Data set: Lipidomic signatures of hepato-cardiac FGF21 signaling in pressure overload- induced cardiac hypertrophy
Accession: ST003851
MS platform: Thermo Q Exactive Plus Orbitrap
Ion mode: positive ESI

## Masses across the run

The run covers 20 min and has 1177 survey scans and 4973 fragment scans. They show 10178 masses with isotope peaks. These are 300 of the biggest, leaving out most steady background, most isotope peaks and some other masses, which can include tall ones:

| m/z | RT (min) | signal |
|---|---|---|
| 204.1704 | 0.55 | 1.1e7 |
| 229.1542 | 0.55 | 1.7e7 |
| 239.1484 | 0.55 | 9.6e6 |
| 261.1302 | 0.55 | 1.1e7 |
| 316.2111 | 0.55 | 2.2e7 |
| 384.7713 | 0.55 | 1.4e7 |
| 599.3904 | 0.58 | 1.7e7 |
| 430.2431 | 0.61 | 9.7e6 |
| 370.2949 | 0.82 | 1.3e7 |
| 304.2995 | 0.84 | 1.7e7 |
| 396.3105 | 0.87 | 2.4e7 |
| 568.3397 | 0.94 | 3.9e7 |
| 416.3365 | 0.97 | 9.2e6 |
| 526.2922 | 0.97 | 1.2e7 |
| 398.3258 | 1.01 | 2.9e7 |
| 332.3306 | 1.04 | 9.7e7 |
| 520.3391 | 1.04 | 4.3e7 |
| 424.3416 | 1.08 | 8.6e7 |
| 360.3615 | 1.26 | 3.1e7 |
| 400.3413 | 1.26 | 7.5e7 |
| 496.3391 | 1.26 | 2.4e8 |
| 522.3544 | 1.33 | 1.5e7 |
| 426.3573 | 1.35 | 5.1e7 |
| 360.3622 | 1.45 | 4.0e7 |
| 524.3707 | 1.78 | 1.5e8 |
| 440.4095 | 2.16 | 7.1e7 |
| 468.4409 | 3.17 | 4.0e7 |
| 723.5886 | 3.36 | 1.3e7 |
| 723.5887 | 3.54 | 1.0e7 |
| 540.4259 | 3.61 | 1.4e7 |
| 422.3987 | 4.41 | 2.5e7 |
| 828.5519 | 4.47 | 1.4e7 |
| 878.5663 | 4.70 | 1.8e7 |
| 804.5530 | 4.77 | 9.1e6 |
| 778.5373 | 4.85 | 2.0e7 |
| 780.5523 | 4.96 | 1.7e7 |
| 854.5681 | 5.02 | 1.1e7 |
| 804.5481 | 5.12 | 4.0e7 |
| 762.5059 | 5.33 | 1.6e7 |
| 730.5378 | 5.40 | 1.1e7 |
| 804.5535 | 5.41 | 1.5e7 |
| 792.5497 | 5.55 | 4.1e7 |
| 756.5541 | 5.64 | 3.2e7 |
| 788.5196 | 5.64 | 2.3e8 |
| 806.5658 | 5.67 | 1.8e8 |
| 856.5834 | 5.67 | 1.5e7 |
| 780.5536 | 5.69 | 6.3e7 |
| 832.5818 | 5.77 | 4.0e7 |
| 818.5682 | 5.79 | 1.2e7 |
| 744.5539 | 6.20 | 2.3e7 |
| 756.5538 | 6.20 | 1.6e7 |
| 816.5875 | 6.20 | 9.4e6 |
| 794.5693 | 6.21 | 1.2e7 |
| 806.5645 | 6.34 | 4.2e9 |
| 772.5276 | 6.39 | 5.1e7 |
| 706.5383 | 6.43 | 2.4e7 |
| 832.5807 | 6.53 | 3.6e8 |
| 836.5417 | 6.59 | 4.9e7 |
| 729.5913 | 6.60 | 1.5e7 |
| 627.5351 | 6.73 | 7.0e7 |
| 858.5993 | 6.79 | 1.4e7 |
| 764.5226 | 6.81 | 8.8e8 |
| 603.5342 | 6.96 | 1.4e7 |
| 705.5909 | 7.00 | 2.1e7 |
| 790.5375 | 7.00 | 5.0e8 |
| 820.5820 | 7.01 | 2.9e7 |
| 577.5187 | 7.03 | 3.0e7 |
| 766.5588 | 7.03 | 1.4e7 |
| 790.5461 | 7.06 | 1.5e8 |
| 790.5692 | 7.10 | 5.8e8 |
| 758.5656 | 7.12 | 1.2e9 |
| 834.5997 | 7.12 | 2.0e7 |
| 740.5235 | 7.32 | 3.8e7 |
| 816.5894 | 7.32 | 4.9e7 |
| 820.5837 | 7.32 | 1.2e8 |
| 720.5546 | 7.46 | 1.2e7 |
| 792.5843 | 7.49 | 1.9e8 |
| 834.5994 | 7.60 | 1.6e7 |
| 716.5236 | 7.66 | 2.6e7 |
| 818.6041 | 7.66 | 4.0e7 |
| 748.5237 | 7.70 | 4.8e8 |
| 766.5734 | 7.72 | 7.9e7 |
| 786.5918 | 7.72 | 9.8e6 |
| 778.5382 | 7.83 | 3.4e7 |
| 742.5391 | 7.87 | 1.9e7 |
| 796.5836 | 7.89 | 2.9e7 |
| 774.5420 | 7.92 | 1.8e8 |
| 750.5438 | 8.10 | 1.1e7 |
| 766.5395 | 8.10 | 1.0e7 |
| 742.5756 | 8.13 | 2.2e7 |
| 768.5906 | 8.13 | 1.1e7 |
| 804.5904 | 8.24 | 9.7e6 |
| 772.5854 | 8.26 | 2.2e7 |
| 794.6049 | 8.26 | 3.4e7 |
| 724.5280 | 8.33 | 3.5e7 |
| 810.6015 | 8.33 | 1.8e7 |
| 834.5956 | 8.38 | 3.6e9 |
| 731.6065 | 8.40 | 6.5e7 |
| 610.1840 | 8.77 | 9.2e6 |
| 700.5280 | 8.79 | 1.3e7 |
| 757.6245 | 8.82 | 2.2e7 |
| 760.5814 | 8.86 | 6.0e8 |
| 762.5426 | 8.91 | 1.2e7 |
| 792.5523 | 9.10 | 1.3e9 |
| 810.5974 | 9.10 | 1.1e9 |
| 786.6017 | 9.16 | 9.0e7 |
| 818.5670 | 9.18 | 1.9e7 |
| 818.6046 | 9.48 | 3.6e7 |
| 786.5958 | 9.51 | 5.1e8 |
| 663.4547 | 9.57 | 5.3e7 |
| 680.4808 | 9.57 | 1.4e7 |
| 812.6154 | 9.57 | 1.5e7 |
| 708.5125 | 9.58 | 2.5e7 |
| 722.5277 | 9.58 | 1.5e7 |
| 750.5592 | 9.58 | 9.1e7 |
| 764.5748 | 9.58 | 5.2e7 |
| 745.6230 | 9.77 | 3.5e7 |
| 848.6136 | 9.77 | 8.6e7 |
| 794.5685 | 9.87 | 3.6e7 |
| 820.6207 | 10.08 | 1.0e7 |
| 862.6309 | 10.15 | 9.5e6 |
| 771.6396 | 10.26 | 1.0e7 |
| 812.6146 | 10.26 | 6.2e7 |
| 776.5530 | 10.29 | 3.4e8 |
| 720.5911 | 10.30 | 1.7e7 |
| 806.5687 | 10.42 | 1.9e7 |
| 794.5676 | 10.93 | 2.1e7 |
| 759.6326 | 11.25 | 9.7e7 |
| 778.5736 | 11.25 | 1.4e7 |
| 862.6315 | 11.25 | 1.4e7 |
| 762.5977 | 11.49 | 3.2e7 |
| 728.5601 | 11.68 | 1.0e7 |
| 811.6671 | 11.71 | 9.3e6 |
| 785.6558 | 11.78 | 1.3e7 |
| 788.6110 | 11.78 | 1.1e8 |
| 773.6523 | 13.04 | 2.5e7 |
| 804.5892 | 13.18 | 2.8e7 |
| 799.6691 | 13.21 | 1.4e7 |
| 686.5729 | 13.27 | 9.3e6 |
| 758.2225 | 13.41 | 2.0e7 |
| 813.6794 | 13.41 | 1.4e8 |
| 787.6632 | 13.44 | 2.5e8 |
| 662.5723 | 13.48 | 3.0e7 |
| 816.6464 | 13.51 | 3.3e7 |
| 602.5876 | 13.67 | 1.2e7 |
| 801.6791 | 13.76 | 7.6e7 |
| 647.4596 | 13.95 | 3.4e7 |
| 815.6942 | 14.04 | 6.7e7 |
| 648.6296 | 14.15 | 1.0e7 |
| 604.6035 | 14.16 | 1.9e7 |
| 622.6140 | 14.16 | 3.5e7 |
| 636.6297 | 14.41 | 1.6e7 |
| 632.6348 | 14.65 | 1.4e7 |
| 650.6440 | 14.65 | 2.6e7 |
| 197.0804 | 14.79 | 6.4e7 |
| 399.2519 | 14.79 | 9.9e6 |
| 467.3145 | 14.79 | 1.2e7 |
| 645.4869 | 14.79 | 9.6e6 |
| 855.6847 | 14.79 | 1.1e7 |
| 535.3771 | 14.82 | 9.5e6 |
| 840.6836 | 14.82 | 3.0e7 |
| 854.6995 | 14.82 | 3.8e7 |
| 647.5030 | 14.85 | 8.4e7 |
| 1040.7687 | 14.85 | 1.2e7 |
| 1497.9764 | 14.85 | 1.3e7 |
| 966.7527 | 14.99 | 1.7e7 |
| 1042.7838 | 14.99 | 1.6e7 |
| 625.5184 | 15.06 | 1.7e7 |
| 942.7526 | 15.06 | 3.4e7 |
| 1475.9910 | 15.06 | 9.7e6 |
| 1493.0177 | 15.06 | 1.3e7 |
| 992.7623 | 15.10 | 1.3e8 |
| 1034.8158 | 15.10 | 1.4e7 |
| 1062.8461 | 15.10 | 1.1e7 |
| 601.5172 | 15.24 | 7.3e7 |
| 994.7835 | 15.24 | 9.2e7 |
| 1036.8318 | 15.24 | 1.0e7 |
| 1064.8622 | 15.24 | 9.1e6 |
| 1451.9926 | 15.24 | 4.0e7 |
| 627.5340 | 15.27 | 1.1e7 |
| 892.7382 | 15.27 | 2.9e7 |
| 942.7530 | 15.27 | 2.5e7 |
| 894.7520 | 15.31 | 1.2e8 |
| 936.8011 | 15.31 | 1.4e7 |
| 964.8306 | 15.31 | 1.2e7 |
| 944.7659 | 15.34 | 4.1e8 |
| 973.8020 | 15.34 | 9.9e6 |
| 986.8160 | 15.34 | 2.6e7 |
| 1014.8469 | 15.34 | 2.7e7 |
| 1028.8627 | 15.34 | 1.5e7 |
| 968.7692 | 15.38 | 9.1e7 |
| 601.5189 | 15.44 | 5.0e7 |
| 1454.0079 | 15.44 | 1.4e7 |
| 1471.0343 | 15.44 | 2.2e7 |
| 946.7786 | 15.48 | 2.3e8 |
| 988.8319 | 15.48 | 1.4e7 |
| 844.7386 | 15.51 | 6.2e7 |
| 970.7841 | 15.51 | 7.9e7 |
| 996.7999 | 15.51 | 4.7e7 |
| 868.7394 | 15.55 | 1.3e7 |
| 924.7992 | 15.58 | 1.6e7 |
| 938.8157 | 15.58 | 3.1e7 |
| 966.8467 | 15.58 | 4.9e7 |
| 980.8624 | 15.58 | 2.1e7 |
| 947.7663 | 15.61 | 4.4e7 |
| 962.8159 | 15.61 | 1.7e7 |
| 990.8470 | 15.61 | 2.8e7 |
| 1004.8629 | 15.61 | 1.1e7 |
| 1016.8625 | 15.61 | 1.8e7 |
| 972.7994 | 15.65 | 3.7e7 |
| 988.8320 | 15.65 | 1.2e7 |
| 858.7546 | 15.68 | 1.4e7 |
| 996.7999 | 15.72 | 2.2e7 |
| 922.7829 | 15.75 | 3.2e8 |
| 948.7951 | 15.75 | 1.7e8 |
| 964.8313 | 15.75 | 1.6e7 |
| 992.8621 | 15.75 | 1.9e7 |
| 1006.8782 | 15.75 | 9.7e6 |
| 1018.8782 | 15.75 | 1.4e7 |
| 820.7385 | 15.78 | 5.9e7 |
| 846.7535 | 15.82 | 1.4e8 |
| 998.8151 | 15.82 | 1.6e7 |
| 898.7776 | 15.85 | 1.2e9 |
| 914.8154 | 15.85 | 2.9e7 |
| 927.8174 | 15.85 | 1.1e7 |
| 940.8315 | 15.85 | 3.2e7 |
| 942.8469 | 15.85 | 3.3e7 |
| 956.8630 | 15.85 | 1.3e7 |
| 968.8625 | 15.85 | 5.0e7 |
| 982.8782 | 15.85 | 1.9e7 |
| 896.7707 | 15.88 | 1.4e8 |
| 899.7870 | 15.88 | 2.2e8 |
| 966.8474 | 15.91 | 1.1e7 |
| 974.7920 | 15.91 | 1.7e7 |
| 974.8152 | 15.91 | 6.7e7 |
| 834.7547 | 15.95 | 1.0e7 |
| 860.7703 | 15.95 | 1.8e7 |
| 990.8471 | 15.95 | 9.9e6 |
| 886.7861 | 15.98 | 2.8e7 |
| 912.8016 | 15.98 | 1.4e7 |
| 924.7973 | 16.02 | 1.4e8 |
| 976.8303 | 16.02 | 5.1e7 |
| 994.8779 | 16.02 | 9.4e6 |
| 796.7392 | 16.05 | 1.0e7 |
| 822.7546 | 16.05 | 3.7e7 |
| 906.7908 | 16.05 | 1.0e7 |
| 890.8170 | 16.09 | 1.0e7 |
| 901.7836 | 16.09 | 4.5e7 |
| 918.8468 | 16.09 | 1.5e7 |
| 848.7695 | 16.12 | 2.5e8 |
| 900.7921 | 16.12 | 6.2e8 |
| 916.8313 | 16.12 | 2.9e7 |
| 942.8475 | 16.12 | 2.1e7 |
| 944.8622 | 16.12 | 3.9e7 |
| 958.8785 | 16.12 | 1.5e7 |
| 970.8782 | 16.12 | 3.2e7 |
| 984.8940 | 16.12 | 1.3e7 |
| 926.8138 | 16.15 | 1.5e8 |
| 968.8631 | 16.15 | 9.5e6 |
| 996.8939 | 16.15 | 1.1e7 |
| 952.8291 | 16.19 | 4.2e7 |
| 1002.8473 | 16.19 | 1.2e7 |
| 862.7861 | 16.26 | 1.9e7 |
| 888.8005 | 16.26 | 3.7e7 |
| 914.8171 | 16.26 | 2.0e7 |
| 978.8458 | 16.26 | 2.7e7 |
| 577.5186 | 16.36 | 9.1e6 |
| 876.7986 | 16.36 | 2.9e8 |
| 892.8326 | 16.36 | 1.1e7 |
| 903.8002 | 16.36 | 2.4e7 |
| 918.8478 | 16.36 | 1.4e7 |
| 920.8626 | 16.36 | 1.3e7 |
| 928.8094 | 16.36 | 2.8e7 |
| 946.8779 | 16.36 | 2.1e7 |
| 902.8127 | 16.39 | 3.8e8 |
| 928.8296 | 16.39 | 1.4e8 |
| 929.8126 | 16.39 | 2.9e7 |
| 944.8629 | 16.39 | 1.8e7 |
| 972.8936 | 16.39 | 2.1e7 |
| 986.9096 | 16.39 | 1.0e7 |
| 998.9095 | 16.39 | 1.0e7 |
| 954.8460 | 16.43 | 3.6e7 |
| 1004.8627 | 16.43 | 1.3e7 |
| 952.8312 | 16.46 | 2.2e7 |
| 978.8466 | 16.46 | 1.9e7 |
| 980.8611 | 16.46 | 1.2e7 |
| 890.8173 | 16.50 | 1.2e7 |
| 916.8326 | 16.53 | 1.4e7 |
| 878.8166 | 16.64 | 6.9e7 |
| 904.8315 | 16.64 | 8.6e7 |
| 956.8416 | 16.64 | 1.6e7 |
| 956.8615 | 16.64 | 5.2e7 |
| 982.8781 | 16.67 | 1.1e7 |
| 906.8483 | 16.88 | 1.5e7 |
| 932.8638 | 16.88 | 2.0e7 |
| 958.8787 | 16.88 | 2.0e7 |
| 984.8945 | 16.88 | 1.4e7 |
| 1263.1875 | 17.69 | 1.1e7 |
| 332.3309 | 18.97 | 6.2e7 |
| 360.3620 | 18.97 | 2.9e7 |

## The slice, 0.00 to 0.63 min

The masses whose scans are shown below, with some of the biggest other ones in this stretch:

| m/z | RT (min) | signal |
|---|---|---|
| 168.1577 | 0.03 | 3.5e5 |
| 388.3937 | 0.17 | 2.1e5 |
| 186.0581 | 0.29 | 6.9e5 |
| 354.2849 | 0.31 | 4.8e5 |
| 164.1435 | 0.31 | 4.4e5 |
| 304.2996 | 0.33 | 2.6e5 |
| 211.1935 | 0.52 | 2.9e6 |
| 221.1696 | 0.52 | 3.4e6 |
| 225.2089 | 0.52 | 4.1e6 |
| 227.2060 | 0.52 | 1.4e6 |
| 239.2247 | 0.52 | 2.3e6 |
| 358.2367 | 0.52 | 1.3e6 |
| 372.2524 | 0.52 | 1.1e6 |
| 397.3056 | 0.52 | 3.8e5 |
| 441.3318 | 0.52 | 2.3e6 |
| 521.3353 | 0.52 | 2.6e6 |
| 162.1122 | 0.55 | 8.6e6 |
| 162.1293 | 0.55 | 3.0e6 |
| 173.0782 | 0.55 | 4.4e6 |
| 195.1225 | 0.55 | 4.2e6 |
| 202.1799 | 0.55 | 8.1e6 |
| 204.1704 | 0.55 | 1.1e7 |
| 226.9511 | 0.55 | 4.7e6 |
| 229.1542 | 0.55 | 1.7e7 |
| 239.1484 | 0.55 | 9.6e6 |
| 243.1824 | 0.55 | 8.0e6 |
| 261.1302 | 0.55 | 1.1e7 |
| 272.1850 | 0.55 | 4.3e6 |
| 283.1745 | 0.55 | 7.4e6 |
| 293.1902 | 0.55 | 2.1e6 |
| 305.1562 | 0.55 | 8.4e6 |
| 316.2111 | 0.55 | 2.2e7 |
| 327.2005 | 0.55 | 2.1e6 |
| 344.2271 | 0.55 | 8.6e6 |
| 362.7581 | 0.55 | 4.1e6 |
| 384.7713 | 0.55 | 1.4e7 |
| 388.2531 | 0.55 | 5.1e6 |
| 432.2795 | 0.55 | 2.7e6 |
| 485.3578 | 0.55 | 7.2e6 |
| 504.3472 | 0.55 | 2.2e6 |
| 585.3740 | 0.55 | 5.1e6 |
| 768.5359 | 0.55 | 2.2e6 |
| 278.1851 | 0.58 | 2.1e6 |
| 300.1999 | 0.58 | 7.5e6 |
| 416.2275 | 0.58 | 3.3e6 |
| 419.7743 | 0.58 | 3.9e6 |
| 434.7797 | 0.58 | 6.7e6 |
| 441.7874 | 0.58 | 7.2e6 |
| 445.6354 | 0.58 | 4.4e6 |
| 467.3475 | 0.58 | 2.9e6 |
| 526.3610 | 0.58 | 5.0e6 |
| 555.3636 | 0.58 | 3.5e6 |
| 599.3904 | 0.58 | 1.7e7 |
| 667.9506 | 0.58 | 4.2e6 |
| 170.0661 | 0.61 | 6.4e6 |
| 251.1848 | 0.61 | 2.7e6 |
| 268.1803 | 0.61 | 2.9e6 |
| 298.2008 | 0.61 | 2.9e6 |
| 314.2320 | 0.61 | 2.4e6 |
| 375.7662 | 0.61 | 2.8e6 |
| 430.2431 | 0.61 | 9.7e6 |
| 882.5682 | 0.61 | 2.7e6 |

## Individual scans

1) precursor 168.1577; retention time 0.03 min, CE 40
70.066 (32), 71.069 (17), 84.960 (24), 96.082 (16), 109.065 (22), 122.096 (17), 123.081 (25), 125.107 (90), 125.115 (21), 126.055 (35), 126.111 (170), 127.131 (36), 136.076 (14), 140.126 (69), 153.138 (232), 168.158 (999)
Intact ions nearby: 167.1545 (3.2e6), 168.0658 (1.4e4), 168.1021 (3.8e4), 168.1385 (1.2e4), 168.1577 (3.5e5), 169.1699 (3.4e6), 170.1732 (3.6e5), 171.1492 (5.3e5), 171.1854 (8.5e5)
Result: Composition C10H19N2+; not identified further. The selected precursor is its M+1 isotope peak.

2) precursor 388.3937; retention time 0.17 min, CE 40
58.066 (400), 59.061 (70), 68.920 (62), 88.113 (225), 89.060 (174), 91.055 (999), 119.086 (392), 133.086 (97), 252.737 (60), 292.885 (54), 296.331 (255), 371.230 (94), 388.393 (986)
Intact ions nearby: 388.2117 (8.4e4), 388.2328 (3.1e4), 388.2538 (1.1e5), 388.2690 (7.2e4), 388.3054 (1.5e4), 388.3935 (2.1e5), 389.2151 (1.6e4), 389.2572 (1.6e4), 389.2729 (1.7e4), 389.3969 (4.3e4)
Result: [M]+ of C27H50N; probably N-Benzyldimethylstearyl ammonium, CCCCCCCCCCCCCCCCCC[N+](C)(C)Cc1ccccc1 or a near isomer. The spectrum may be mixed.
Peak assignments:
- 58.066 C3H8N+
- 88.113 C5H14N+
- 91.055 C7H7+
- 119.086 C9H11+
- 296.331 C20H42N+ (loss of C7H8)
- 388.393 C27H50N+ precursor

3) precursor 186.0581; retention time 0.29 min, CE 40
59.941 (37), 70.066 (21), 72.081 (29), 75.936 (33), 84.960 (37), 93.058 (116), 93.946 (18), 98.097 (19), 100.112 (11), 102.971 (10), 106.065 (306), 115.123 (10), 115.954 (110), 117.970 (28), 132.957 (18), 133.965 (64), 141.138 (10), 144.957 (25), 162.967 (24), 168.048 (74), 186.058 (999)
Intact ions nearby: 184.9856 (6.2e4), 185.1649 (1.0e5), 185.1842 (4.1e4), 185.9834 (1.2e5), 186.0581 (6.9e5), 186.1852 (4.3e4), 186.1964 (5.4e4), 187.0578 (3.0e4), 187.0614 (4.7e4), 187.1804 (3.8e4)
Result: Tentative composition C8H12NO2S+. The call may need more than this one scan.
Peak assignments:
- 70.066 C4H8N+
- 72.081 C4H10N+
- 93.058 C6H7N+•
- 98.097 C6H12N+ (loss of C2O2S)
- 106.065 C7H8N+ (loss of CH4O2S)
- 168.048 C8H10NOS+ (loss of H2O)
- 186.058 C8H12NO2S+ precursor

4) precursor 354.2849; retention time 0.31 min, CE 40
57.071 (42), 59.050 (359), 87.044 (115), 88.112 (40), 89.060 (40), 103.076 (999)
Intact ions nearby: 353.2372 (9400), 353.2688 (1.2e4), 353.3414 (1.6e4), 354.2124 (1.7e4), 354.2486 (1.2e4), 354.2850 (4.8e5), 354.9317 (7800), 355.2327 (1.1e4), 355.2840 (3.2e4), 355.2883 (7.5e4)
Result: C17H40NO6+; most likely C17H36O6 as [M+NH4]+. No structure assigned.
Chance of each structure for C17H36O6 [M+NH4]+:
- CCCCOCCOCCOCOCCOCCOCCCC 28%
- something else 72%
Peak assignments:
- 57.071 C4H9+
- 59.050 C3H7O+
- 87.044 C4H7O2+
- 89.060 C4H9O2+
- 103.076 C5H11O2+

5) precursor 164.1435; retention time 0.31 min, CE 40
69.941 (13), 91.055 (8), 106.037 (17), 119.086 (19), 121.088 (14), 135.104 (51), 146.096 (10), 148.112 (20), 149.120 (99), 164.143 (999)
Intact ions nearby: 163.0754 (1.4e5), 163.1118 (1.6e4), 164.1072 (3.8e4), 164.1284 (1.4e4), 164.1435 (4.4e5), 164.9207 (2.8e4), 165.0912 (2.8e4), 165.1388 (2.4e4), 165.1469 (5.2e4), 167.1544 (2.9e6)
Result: C11H18N+; most likely C11H17N as [M+H]+. No structure assigned.
Peak assignments:
- 91.055 C7H7+ (loss of C4H11N)
- 119.086 C9H11+ (loss of C2H7N)
- 121.088 C8H11N+•
- 135.104 C9H13N+•
- 149.120 C10H15N+•
- 164.143 C11H18N+ precursor

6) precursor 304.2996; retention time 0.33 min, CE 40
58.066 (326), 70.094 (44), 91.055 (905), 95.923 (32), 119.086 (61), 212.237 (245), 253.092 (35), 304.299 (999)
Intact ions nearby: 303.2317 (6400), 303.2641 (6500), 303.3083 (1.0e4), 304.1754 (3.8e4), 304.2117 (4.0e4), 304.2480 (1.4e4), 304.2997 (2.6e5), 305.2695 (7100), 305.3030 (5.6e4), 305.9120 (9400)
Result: Benzododecinium, CCCCCCCCCCCC[N+](C)(C)Cc1ccccc1 or a close isomer (C21H38N, [M]+). Likely class: Benzene and substituted derivatives.
Peak assignments:
- 58.066 C3H8N+
- 91.055 C7H7+
- 119.086 C9H11+
- 212.237 C14H30N+ (loss of C7H8)
- 304.299 C21H38N+ precursor

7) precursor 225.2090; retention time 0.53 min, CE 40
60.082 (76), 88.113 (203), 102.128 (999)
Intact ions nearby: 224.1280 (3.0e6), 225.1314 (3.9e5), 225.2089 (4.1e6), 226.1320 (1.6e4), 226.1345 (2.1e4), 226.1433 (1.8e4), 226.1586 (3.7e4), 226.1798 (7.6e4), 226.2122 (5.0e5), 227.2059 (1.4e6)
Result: Small ions: 102.128 C6H16N+, 88.113 C5H14N+, 60.082 C3H10N+. No confident formula. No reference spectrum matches.

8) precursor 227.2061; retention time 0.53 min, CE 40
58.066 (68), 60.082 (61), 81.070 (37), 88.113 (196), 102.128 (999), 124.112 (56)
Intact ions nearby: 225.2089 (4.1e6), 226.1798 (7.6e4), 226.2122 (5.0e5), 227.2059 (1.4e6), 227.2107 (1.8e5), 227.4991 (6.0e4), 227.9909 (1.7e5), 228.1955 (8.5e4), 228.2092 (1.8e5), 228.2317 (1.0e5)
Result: No confident formula. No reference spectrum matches.

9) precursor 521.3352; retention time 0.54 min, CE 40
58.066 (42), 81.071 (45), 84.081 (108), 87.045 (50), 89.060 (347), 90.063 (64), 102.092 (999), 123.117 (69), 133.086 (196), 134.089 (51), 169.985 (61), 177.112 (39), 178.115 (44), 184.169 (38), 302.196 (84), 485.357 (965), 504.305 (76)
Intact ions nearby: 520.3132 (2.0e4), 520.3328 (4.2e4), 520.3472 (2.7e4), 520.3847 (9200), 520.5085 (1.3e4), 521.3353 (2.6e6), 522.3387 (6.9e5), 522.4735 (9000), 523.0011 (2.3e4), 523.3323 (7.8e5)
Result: Composition C22H50NO12+; not identified further. The selected precursor is its M+1 isotope peak.

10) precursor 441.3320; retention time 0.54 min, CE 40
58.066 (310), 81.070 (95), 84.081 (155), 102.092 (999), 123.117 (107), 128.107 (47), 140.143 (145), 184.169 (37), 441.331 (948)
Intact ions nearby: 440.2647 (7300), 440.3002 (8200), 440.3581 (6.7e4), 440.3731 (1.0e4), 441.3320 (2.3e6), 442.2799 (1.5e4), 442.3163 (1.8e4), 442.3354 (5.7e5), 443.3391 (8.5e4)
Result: C24H45N2O5+; most likely C24H44N2O5 as [M+H]+. No structure assigned. Likely class: Piperidines.
Chance of each structure for C24H44N2O5 [M+H]+:
- CC1(C)CC(OC(=O)CCC(=O)OC2CC(C)(C)N(CCO)C(C)(C)C2)CC(C)(C)N1 (in silico) 16%
- something else 84%
Peak assignments:
- 58.066 C3H8N+
- 81.070 C6H9+
- 84.081 C5H10N+
- 102.092 C5H12NO+
- 123.117 C9H15+
- 128.107 C7H14NO+
- 140.143 C9H18N+
- 441.331 C24H45N2O5+ precursor

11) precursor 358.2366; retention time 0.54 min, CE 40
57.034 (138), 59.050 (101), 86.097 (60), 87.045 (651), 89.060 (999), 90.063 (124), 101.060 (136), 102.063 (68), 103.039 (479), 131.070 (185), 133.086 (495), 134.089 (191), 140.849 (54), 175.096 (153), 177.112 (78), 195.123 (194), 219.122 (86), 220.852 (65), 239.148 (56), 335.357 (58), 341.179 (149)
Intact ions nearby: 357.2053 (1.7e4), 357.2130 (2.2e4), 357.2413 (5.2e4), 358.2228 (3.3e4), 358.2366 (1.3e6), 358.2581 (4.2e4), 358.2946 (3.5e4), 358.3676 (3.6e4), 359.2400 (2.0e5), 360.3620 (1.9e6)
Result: Small ions: 103.039 C4H7O3+, 89.060 C4H9O2+, 87.045 C4H7O2+, 86.097 C5H12N+, 59.050 C3H7O+, 57.034 C3H5O+. Commonly read as 89.060 (polyethylene glycol unit), though other structures fit. No confident formula. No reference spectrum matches.

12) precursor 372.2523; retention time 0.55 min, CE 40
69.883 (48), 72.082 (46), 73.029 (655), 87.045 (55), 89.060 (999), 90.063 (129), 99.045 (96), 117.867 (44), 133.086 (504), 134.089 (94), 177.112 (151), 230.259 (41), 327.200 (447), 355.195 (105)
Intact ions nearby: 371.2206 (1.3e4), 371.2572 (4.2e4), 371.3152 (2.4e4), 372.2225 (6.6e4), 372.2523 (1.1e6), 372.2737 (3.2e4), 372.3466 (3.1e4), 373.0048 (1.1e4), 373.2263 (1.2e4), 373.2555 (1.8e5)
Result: Small ions: 89.060 C4H9O2+, 87.045 C4H7O2+, 73.029 C3H5O2+. Commonly read as 89.060 (polyethylene glycol unit), though other structures fit. No confident formula. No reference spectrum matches.

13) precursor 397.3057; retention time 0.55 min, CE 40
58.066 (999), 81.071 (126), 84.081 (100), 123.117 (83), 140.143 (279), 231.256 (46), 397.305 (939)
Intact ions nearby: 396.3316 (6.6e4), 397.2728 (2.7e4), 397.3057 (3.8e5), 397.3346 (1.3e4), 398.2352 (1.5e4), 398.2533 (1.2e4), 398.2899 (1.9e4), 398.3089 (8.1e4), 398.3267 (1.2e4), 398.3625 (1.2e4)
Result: Composition C22H41N2O4+; not identified further. Likely class: Fatty Acyls.
Chance of each structure for C22H40N2O4 [M+H]+:
- bis(2,2,6,6-tetramethylpiperidin-4-yl) butanedioate, CC1(C)CC(OC(=O)CCC(=O)OC2CC(C)(C)NC(C)(C)C2)CC(C)(C)N1 38%
- CC(C(=O)OC1CC(C)(C)NC(C)(C)C1)C(=O)OC1CC(C)(C)NC(C)(C)C1 5%
- CC1(C)CC(OC(=O)C(CC(=O)O)C2CC(C)(C)NC(C)(C)C2)CC(C)(C)N1 5%
- something else 52%
Peak assignments:
- 58.066 C3H8N+
- 81.071 C6H9+
- 84.081 C5H10N+
- 123.117 C9H15+
- 140.143 C9H18N+
- 397.305 C22H41N2O4+ precursor

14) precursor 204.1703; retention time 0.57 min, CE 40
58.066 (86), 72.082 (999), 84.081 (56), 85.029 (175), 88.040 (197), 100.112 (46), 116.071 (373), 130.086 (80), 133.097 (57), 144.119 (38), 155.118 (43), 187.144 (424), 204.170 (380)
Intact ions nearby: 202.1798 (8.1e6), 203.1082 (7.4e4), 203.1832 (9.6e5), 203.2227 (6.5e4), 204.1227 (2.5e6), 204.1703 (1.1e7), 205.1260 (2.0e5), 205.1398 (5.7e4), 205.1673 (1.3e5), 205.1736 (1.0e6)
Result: Level 3: related to the [M+H]+ ion of 3-hydroxypropionyl spermidine, NCCCNCCCCNC(=O)CCO, with -CH2 (-14.0157 Da). Likely C9H21N3O2, observed as [M+H]+. Most simply one CH2 fewer (demethylated form or lower homolog), position undetermined. The link is tentative.
Peak assignments:
- 58.066 C3H8N+
- 72.082 C4H10N+
- 84.081 C5H10N+
- 88.040 C3H6NO2+
- 100.112 C6H14N+
- 116.071 C5H10NO2+ (loss of C4H12N2)
- 130.086 C6H12NO2+ (loss of C3H10N2)
- 133.097 C5H13N2O2+ (loss of C4H9N)
- 155.118 C8H15N2O+
- 187.144 C9H19N2O2+ (loss of NH3)
- 204.170 C9H22N3O2+ precursor

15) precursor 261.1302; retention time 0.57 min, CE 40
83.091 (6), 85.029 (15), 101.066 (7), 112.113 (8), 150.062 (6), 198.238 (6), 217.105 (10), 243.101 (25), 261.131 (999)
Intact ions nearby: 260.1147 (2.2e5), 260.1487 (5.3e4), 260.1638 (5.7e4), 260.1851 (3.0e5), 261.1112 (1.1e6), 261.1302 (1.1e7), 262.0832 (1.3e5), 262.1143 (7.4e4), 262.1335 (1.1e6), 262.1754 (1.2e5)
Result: Tentative composition C10H22NaO6+. This ion alone may not settle the call.

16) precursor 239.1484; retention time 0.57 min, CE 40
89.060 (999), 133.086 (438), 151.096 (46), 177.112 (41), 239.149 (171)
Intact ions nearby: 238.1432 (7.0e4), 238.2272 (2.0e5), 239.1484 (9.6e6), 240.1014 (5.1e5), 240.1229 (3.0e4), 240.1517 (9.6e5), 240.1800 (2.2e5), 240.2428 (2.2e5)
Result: [M+H]+ of C10H22O6, probably pentaethylene glycol, OCCOCCOCCOCCOCCO.
Chance of each structure for C10H22O6 [M+H]+:
- pentaethylene glycol, OCCOCCOCCOCCOCCO 90%
- something else 10%
Peak assignments:
- 89.060 C4H9O2+ from *CCOCCO
- 133.086 C6H13O3+ from *CCOCCOCCO
- 151.096 C6H15O4+ from *OCCOCCOCCO
- 239.149 C10H23O6+ precursor

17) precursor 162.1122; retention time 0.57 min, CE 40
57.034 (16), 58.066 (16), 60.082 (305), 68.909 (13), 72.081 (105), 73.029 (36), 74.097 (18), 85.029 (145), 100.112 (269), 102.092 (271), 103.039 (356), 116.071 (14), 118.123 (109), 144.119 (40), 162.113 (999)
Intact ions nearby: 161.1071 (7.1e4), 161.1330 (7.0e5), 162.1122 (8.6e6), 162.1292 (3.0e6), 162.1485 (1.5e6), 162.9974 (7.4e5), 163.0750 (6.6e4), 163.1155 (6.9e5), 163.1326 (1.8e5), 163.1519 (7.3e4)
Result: Composition C7H16NO3+; not identified further.
Peak assignments:
- 57.034 C3H5O+
- 58.066 C3H8N+
- 60.082 C3H10N+
- 72.081 C4H10N+ (loss of C3H6O3)
- 73.029 C3H5O2+ (loss of C4H11NO)
- 74.097 C4H12N+ (loss of C3H4O3)
- 85.029 C4H5O2+
- 100.112 C6H14N+ (loss of CH2O3)
- 102.092 C5H12NO+ (loss of C2H4O2)
- 103.039 C4H7O3+ (loss of C3H9N)
- 118.123 C6H16NO+ (loss of CO2)
- 162.113 C7H16NO3+ precursor

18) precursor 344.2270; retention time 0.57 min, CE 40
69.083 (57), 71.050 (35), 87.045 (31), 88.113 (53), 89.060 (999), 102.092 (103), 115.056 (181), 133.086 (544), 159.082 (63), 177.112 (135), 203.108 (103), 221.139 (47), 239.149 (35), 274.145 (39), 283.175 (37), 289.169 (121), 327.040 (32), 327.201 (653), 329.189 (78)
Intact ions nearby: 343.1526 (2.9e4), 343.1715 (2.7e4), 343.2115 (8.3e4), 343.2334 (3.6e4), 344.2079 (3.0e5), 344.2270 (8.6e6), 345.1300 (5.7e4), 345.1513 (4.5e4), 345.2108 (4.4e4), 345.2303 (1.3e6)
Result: heptaethylene glycol, OCCOCCOCCOCCOCCOCCOCCO; C14H30O8, [M+NH4]+. No standard was run. Likely class: Organooxygen compounds.
Chance of each structure for C14H30O8 [M+NH4]+:
- heptaethylene glycol, OCCOCCOCCOCCOCCOCCOCCO 92%
- something else 8%
Peak assignments:
- 89.060 C4H9O2+ from *CCOCCO
- 133.086 C6H13O3+ from *CCOCCOCCO
- 327.201 C14H31O8+ (loss of NH3)

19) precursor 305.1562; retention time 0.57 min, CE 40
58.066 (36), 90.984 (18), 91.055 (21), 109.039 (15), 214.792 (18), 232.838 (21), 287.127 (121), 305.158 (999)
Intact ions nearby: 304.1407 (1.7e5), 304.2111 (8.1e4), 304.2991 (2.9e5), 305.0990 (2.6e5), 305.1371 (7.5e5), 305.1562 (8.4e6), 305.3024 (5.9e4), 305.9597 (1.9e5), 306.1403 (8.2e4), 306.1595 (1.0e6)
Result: Composition C12H26NaO7+; not identified further. This ion alone may not settle the call.

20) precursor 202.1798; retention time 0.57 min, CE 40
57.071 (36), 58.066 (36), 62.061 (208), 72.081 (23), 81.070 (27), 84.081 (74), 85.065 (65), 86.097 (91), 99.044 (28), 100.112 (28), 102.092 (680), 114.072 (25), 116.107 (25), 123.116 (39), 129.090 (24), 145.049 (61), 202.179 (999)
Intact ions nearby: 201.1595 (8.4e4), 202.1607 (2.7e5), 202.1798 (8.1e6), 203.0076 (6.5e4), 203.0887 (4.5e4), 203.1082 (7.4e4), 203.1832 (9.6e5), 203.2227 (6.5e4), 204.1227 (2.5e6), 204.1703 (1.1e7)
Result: [M+H]+, C11H23NO2, CC1(C)CC(O)CC(C)(C)N1CCO, 4-Hydroxy-1-(2-hydroxyethyl)-2,2,6,6-tetramethylpiperidine [level 2].
Peak assignments:
- 57.071 C4H9+
- 58.066 C3H8N+
- 62.061 C2H8NO+
- 81.070 C6H9+
- 84.081 C5H10N+ tetrahydropyridinium (piperidine type)
- 85.065 C5H9O+
- 102.092 C5H12NO+
- 123.116 C9H15+
- 202.179 C11H24NO2+ precursor

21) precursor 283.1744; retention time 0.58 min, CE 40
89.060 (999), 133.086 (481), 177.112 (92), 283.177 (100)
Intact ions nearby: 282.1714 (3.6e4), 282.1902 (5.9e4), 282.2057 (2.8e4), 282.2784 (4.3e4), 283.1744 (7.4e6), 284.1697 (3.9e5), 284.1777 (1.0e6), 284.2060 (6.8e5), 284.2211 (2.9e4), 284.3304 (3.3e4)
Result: [M+H]+, C12H26O7, OCCOCCOCCOCCOCCOCCO, Hexaethylene glycol [level 2].
Peak assignments:
- 89.060 C4H9O2+ from *CCOCCO
- 133.086 C6H13O3+ from *CCOCCOCCO
- 177.112 C8H17O4+ from *CCOCCOCCOCCO
- 283.177 C12H27O7+ precursor

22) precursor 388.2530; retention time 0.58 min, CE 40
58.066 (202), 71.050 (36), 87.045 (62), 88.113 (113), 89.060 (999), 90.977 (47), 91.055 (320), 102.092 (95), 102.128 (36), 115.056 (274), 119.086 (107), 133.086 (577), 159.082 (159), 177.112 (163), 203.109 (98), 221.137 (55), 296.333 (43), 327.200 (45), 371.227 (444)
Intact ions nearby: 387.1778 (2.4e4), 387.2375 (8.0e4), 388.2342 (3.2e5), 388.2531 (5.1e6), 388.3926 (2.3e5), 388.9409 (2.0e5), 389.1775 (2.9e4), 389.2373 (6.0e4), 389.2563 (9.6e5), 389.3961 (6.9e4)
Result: Composition C16H38NO9+; not identified further. Likely class: Organooxygen compounds.
Peak assignments:
- 87.045 C4H7O2+
- 89.060 C4H9O2+
- 91.055 C7H7+
- 119.086 C9H11+
- 133.086 C6H13O3+
- 177.112 C8H17O4+
- 371.227 C16H35O9+ (loss of NH3)

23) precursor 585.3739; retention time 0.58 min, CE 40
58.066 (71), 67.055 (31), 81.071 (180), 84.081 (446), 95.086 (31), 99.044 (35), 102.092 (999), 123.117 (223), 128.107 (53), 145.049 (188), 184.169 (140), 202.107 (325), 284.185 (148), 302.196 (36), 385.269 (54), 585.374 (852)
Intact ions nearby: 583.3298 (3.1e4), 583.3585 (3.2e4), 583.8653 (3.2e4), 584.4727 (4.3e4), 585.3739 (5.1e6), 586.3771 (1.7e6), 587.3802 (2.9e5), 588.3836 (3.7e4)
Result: Tentative composition C30H53N2O9+.
Chance of each structure for C30H52N2O9 [M+H]+:
- CC1(C)CC(OC(=O)CCC(=O)OC2CC(C)(C)N(CCOC(=O)CCC(=O)O)C(C)(C)C2)CC(C)(C)N1CCO (in silico) 10%
- something else 90%
Peak assignments:
- 58.066 C3H8N+
- 81.071 C6H9+
- 84.081 C5H10N+
- 102.092 C5H12NO+
- 123.117 C9H15+
- 128.107 C7H14NO+
- 145.049 C6H9O4+
- 184.169 C11H22NO+
- 202.107 C9H16NO4+
- 385.269 C20H37N2O5+
- 585.374 C30H53N2O9+ precursor

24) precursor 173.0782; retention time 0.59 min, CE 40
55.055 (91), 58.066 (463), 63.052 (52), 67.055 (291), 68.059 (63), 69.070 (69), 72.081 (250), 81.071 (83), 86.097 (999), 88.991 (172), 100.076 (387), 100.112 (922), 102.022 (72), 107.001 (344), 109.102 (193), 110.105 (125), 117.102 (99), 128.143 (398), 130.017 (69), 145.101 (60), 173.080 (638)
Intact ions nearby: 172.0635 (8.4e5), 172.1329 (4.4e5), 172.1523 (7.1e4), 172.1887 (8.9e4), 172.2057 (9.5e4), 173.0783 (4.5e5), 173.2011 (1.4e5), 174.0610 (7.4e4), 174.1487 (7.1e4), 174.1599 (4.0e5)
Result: No confident formula. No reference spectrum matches.

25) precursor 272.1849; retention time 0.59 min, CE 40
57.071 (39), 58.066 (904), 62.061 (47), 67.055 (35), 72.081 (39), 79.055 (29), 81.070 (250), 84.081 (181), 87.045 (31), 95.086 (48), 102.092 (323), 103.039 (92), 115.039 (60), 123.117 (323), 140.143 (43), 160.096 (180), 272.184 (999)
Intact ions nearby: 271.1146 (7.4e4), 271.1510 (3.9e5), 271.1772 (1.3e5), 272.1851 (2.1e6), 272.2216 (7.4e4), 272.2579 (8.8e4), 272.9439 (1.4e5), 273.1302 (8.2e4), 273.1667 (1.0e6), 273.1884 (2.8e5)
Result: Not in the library, but it fragments like 2,2,6,6-Tetramethyl-4-piperidinyl methacrylate (C=C(C)C(=O)OC1CC(C)(C)NC(C)(C)C1) offset by +46.0055 = +CH2O2. That gives C14H25NO4 ([M+H]+). The scaffold is a hypothesis.
Peak assignments:
- 57.071 C4H9+
- 58.066 C3H8N+
- 67.055 C5H7+
- 79.055 C6H7+
- 81.070 C6H9+
- 84.081 C5H10N+
- 95.086 C7H11+
- 115.039 C5H7O3+
- 123.117 C9H15+
- 272.184 C14H26NO4+ precursor

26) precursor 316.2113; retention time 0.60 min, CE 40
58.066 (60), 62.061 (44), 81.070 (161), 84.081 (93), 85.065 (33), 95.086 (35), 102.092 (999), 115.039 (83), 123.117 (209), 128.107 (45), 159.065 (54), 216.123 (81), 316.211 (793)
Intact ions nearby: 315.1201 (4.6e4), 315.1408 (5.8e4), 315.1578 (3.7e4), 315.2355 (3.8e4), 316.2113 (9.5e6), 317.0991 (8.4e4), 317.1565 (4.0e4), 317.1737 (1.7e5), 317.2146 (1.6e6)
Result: Composition C16H30NO5+; not identified further.
Peak assignments:
- 58.066 C3H8N+
- 62.061 C2H8NO+
- 81.070 C6H9+
- 84.081 C5H10N+
- 102.092 C5H12NO+
- 115.039 C5H7O3+
- 123.117 C9H15+
- 128.107 C7H14NO+
- 159.065 C7H11O4+
- 216.123 C10H18NO4+
- 316.211 C16H30NO5+ precursor

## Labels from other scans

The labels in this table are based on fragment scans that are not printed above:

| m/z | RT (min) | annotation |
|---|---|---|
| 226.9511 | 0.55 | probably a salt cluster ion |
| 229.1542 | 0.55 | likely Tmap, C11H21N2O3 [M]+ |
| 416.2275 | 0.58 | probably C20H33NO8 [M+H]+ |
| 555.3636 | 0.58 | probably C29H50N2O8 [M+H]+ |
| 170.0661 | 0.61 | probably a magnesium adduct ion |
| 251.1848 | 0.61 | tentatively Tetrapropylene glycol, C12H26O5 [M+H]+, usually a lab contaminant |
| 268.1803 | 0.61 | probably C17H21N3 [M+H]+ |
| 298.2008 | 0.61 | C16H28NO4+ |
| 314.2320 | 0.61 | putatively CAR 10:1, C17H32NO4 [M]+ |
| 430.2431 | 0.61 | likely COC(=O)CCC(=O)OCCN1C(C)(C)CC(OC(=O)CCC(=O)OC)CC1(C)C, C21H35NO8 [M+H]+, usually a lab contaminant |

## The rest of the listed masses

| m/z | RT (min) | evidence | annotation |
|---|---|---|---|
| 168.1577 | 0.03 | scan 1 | perhaps an isotope peak of C10H19N2+ |
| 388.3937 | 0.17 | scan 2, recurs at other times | likely N-Benzyldimethylstearyl ammonium or an isomer, C27H50N [M]+ (the spectrum may be mixed), usually a lab contaminant (perhaps background, or a peak's tail) |
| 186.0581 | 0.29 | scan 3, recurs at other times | tentatively C8H12NO2S+ (perhaps background, or a peak's tail) |
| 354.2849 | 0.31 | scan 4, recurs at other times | probably C17H36O6 [M+NH4]+ (perhaps background, or a peak's tail) |
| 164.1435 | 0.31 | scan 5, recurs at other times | probably C11H17N [M+H]+ (perhaps background, or a peak's tail) |
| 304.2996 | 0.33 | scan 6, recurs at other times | Benzododecinium or an isomer, C21H38N [M]+, usually a lab contaminant (perhaps background, or a peak's tail) |
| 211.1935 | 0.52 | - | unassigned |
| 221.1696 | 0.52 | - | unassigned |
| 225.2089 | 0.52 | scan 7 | unassigned |
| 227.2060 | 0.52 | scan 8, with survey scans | probably an isotope peak of 225.2089 |
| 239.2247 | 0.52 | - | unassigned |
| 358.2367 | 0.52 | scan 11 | unassigned |
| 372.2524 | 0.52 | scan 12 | unassigned |
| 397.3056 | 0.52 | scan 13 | C22H41N2O4+ |
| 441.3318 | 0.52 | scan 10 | probably C24H44N2O5 [M+H]+ |
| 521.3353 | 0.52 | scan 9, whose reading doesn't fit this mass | unassigned |
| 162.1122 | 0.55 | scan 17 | C7H16NO3+ |
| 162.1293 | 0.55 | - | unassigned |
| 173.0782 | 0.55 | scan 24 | unassigned |
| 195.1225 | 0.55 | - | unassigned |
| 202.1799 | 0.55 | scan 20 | putatively 4-Hydroxy-1-(2-hydroxyethyl)-2,2,6,6-tetramethylpiperidine, C11H23NO2 [M+H]+, usually a lab contaminant |
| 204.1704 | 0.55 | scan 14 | probably C9H21N3O2 [M+H]+ |
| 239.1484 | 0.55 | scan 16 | likely pentaethylene glycol, C10H22O6 [M+H]+, usually a lab contaminant |
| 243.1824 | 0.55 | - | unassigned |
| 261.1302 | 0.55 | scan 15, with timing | probably [M+Na]+ of the molecule that gives 239.1484 (likely pentaethylene glycol), usually a lab contaminant |
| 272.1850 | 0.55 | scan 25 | probably C14H25NO4 [M+H]+ |
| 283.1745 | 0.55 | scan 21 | putatively Hexaethylene glycol, C12H26O7 [M+H]+, usually a lab contaminant |
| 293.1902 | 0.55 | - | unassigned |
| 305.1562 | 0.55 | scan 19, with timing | probably [M+Na]+ of the molecule that gives 283.1745 (putatively Hexaethylene glycol), usually a lab contaminant |
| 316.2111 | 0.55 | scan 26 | C16H30NO5+ |
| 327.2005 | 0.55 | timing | probably [M+H]+ of the molecule that gives 344.2271 (heptaethylene glycol), usually a lab contaminant |
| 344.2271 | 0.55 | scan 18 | heptaethylene glycol, C14H30O8 [M+NH4]+, usually a lab contaminant |
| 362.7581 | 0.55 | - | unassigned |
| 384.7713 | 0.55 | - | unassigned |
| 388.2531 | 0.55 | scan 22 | C16H38NO9+, in a PEG-type series, so probably a contaminant |
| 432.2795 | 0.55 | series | probably a PEG-type polymer or detergent, one of a series 44.026 Da apart in neutral mass |
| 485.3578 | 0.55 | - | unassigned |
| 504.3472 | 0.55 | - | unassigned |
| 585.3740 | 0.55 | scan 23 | tentatively C30H53N2O9+ |
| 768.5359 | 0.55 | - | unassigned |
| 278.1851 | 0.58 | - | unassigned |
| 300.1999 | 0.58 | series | probably a PEG-type polymer or detergent, one of a series 44.026 Da apart in neutral mass |
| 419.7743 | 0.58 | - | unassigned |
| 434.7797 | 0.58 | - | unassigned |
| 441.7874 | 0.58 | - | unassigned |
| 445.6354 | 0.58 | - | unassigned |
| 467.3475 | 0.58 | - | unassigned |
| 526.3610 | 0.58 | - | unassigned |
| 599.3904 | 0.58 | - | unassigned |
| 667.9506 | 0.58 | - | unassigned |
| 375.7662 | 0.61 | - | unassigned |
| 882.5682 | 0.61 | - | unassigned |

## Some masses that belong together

- At 0.55 min, 2 masses probably come from one molecule, likely pentaethylene glycol (C10H22O6), usually a lab contaminant: 239.1484 [M+H]+ and 261.1302 [M+Na]+.
- At 0.55 min, 2 masses probably come from one molecule, heptaethylene glycol (C14H30O8), usually a lab contaminant: 344.2271 [M+NH4]+ and 327.2005 [M+H]+.
- At 0.55 min, 2 masses probably come from one molecule, putatively Hexaethylene glycol (C12H26O7), usually a lab contaminant: 283.1745 [M+H]+ and 305.1562 [M+Na]+.